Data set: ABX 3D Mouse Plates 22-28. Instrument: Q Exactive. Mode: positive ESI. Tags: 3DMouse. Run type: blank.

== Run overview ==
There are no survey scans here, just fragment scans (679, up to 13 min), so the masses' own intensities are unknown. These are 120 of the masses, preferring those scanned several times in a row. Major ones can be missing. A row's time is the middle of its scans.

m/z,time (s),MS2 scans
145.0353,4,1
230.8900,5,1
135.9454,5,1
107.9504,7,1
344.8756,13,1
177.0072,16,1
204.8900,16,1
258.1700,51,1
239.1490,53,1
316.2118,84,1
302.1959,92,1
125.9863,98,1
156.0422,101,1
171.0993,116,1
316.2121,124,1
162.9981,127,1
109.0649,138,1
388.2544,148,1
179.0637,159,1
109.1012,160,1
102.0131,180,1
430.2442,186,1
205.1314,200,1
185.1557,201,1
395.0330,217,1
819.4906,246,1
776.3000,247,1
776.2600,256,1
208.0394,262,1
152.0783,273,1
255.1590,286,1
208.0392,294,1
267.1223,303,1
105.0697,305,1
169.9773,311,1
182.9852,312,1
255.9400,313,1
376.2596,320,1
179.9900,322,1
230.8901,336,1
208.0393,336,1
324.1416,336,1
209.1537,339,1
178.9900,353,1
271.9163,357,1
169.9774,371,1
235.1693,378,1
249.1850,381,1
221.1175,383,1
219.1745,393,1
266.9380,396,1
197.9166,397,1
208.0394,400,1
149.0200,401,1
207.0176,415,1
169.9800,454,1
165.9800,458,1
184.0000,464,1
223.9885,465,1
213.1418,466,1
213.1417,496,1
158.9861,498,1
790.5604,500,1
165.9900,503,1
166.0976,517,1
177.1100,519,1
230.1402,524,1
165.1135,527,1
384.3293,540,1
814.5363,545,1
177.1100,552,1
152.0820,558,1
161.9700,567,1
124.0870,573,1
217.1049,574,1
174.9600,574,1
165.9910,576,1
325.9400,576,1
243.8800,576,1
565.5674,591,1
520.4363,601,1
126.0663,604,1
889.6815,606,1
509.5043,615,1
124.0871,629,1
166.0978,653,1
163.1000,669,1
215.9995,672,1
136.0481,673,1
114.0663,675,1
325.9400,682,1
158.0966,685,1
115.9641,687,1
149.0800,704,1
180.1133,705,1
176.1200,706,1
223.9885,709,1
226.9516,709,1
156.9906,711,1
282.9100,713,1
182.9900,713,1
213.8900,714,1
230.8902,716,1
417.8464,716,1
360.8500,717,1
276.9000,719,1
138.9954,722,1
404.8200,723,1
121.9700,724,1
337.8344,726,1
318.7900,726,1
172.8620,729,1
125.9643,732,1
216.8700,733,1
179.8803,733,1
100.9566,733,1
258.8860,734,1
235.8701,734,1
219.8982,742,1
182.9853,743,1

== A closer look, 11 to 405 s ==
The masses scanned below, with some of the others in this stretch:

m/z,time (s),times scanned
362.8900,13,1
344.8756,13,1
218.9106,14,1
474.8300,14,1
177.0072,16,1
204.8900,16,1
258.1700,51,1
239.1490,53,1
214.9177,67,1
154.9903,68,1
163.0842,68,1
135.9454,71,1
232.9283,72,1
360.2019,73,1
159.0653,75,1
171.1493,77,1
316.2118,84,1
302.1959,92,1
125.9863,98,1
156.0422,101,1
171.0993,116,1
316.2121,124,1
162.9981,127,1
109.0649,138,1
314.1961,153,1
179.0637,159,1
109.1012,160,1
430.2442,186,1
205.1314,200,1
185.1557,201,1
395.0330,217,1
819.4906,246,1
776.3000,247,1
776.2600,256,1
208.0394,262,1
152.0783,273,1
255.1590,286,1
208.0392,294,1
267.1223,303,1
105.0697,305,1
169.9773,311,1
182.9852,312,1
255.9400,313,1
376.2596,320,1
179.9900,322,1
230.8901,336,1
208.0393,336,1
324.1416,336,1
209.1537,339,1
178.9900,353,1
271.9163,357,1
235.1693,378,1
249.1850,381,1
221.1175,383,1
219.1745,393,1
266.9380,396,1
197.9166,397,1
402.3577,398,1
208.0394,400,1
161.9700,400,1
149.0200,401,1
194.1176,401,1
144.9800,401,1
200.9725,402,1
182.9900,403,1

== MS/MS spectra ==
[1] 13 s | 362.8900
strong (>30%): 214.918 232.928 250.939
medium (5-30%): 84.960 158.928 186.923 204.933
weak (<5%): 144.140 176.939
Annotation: Likely inorganic or metal-containing ion. Confidence 0.80.

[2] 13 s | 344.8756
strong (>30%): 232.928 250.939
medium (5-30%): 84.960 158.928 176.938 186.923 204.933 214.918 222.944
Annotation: Likely inorganic or metal-containing ion. Confidence 0.80.

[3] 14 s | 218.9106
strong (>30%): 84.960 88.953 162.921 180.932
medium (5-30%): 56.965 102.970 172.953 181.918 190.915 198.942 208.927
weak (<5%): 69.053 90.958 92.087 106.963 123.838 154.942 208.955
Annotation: Likely inorganic or metal-containing ion. Confidence 0.80.

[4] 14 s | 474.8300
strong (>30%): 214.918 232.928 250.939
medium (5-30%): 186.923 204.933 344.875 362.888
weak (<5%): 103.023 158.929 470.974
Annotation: Likely inorganic or metal-containing ion. Confidence 0.80.

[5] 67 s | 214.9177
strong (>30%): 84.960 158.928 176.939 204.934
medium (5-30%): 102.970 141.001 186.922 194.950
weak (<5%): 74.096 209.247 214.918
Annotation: Likely inorganic or metal-containing ion. Confidence 0.80.

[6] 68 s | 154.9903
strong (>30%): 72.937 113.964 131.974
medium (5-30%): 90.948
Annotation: Likely inorganic or metal-containing ion. Confidence 0.80.

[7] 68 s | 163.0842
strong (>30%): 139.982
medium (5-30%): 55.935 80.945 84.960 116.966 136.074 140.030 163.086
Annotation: Likely inorganic or metal-containing ion. A better scan would help confirm this. Confidence 0.72.

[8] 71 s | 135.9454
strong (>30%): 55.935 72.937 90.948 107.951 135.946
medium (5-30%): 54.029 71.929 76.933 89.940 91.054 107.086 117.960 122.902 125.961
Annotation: Likely inorganic or metal-containing ion. Confidence 0.80.

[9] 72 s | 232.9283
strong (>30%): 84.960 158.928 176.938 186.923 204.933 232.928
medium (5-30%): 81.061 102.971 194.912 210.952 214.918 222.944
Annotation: Likely inorganic or metal-containing ion. Confidence 0.80.

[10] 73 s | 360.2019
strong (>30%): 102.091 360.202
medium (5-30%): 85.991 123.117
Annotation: Likely formula C17H29NO7 ([M+H]+, ion C17H30NO7+). A better scan would help confirm this. Confidence 0.85.
Chance of each structure for C17H29NO7 [M+H]+:
- 11% CC1(C)CC(OC(=O)CC(CC(=O)O)C(=O)O)CC(C)(C)N1CCO (in silico)
- 89% something else
Annotated peaks:
- 360.202 C17H30NO7+ precursor
- 123.117 C9H15+
- 102.091 C5H12NO+

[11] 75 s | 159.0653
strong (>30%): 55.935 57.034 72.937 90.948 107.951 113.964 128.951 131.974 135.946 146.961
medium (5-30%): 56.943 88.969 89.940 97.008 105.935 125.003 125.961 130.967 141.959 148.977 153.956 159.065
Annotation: Tentative composition C7H11O4+. A better scan would help confirm this. Some main peaks are unassigned, so the spectrum may be mixed.

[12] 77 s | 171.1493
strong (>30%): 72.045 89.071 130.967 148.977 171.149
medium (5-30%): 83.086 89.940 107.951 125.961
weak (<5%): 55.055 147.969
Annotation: [M+H]+ of C9H18N2O; best candidate, uncertain: 3-Cyclohexyl-1,1-dimethylurea, CN(C)C(=O)NC1CCCCC1.

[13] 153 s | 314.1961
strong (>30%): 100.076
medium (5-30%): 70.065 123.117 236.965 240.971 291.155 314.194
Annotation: Tentative composition C16H28NO5+. Confidence 0.63.
Chance of each structure for C16H27NO5 [M+H]+:
- 46% CCCCC1(C(=O)OCC)CC(CN2CCOCC2)OC1=O
- 54% something else
Annotated peaks:
- 314.194 C16H28NO5+ precursor
- 123.117 C9H15+ loss of C7H13NO5
- 100.076 C5H10NO+
- 70.065 C4H8N+

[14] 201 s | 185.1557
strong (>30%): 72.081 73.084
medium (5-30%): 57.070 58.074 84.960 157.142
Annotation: Tentative composition C10H19N2O+. What was isolated is the M+2 isotope of that ion. Confidence 0.60.

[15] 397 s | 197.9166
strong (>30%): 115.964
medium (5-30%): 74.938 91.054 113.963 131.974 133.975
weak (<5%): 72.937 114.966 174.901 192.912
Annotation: Likely inorganic or metal-containing ion. Confidence 0.80.

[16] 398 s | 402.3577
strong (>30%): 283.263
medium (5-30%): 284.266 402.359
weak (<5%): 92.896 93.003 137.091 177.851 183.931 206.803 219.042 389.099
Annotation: The ion is C23H48NO4+. A better scan would help confirm this. Confidence 0.96.
Annotated peaks:
- 402.359 C23H48NO4+ precursor
- 283.263 C18H35O2+ loss of C5H13NO2

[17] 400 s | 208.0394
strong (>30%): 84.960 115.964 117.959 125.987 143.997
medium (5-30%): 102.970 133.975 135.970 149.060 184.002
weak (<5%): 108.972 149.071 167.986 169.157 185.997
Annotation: Likely inorganic or metal-containing ion. Confidence 0.80.

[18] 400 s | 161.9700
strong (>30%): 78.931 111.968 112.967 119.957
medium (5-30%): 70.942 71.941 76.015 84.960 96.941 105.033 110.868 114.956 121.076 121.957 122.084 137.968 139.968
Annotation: Likely inorganic or metal-containing ion. Confidence 0.80.

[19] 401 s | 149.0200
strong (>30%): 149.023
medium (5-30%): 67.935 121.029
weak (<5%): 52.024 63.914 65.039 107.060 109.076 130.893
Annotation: Likely inorganic or metal-containing ion. A better scan would help confirm this. Confidence 0.72.

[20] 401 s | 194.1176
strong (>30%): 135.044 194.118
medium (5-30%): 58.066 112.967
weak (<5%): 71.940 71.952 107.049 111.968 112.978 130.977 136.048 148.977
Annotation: [M]+ of C11H16NO2; best candidate, uncertain: (4-carboxyphenyl)methyl-trimethylazanium, C[N+](C)(C)Cc1ccc(C(=O)O)cc1. Confidence 0.53.
Chance of each structure for C11H16NO2 [M]+:
- 53% (4-carboxyphenyl)methyl-trimethylazanium, C[N+](C)(C)Cc1ccc(C(=O)O)cc1
- 47% something else
Annotated peaks:
- 194.118 C11H16NO2+ precursor
- 135.044 C8H7O2+ loss of C3H9N
- 107.049 C7H7O+ loss of C4H9NO
- 58.066 C3H8N+ loss of C8H8O2

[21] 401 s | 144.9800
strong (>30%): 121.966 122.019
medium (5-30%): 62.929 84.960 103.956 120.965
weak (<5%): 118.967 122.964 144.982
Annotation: Likely inorganic or metal-containing ion. Confidence 0.80.

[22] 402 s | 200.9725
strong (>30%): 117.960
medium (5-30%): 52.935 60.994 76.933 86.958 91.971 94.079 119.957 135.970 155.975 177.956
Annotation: Likely inorganic or metal-containing ion. Confidence 0.80.

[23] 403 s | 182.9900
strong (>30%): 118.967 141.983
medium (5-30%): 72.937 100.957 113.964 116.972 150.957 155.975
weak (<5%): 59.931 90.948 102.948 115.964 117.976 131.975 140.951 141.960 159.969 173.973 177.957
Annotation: Likely inorganic or metal-containing ion. Confidence 0.80.

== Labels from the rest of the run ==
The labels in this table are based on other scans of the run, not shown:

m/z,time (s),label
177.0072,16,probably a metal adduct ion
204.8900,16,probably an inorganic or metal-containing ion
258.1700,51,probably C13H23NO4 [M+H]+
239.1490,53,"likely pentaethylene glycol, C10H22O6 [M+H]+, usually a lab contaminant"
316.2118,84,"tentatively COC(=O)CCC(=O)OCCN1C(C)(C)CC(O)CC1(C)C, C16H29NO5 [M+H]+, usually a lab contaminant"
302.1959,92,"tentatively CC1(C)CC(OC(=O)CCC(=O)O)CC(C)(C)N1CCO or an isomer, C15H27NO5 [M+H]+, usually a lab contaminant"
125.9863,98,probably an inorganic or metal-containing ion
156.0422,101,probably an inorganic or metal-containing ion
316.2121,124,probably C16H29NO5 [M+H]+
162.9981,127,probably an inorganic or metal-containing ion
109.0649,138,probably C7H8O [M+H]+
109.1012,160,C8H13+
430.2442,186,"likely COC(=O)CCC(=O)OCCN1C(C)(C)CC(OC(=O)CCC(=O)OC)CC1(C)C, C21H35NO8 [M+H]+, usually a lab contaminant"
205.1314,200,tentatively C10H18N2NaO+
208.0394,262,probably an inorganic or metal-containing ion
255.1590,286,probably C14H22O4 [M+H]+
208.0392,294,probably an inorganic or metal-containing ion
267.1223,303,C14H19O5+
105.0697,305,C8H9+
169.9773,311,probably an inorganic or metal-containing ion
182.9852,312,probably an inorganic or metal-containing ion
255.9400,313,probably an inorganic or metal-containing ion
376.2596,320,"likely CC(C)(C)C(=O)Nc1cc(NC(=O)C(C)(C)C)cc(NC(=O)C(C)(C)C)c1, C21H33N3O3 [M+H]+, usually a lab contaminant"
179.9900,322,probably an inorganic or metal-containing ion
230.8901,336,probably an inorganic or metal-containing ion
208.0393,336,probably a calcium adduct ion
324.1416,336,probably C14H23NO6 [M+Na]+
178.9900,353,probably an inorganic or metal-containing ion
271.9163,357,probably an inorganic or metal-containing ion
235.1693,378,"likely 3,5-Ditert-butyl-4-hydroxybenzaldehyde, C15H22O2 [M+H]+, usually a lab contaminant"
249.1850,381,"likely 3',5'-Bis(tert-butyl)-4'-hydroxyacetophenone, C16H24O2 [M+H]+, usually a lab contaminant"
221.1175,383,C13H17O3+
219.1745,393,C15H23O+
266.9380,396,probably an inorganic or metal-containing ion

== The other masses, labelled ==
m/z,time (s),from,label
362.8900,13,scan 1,probably an inorganic or metal-containing ion
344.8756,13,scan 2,probably an inorganic or metal-containing ion
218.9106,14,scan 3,probably an inorganic or metal-containing ion
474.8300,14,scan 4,probably an inorganic or metal-containing ion
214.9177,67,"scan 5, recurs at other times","probably an inorganic or metal-containing ion (perhaps background, or a peak's tail)"
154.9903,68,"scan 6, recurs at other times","probably an inorganic or metal-containing ion (perhaps background, or a peak's tail)"
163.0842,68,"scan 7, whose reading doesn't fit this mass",not assigned
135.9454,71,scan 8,probably an inorganic or metal-containing ion
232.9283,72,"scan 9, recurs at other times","probably an inorganic or metal-containing ion (perhaps background, or a peak's tail)"
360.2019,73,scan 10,probably C17H29NO7 [M+H]+
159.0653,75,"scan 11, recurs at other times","tentatively C7H11O4+ (the spectrum may be mixed) (perhaps background, or a peak's tail)"
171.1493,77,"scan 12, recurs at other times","tentatively 3-Cyclohexyl-1,1-dimethylurea, C9H18N2O [M+H]+ (perhaps background, or a peak's tail)"
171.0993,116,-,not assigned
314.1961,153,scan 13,tentatively C16H28NO5+
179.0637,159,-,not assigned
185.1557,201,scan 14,perhaps an isotope peak of C10H19N2O+
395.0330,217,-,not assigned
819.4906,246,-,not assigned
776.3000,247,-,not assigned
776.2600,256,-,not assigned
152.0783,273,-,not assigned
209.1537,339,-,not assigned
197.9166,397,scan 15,probably an inorganic or metal-containing ion
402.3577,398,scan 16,probably C23H48NO4+
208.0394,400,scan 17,probably an inorganic or metal-containing ion
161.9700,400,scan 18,probably an inorganic or metal-containing ion
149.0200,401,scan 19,probably an inorganic or metal-containing ion
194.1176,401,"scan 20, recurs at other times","tentatively (4-carboxyphenyl)methyl-trimethylazanium, C11H16NO2 [M]+, usually a lab contaminant (perhaps background, or a peak's tail)"
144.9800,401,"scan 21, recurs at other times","probably an inorganic or metal-containing ion (perhaps background, or a peak's tail)"
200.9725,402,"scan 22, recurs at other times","probably an inorganic or metal-containing ion (perhaps background, or a peak's tail)"
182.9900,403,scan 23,probably an inorganic or metal-containing ion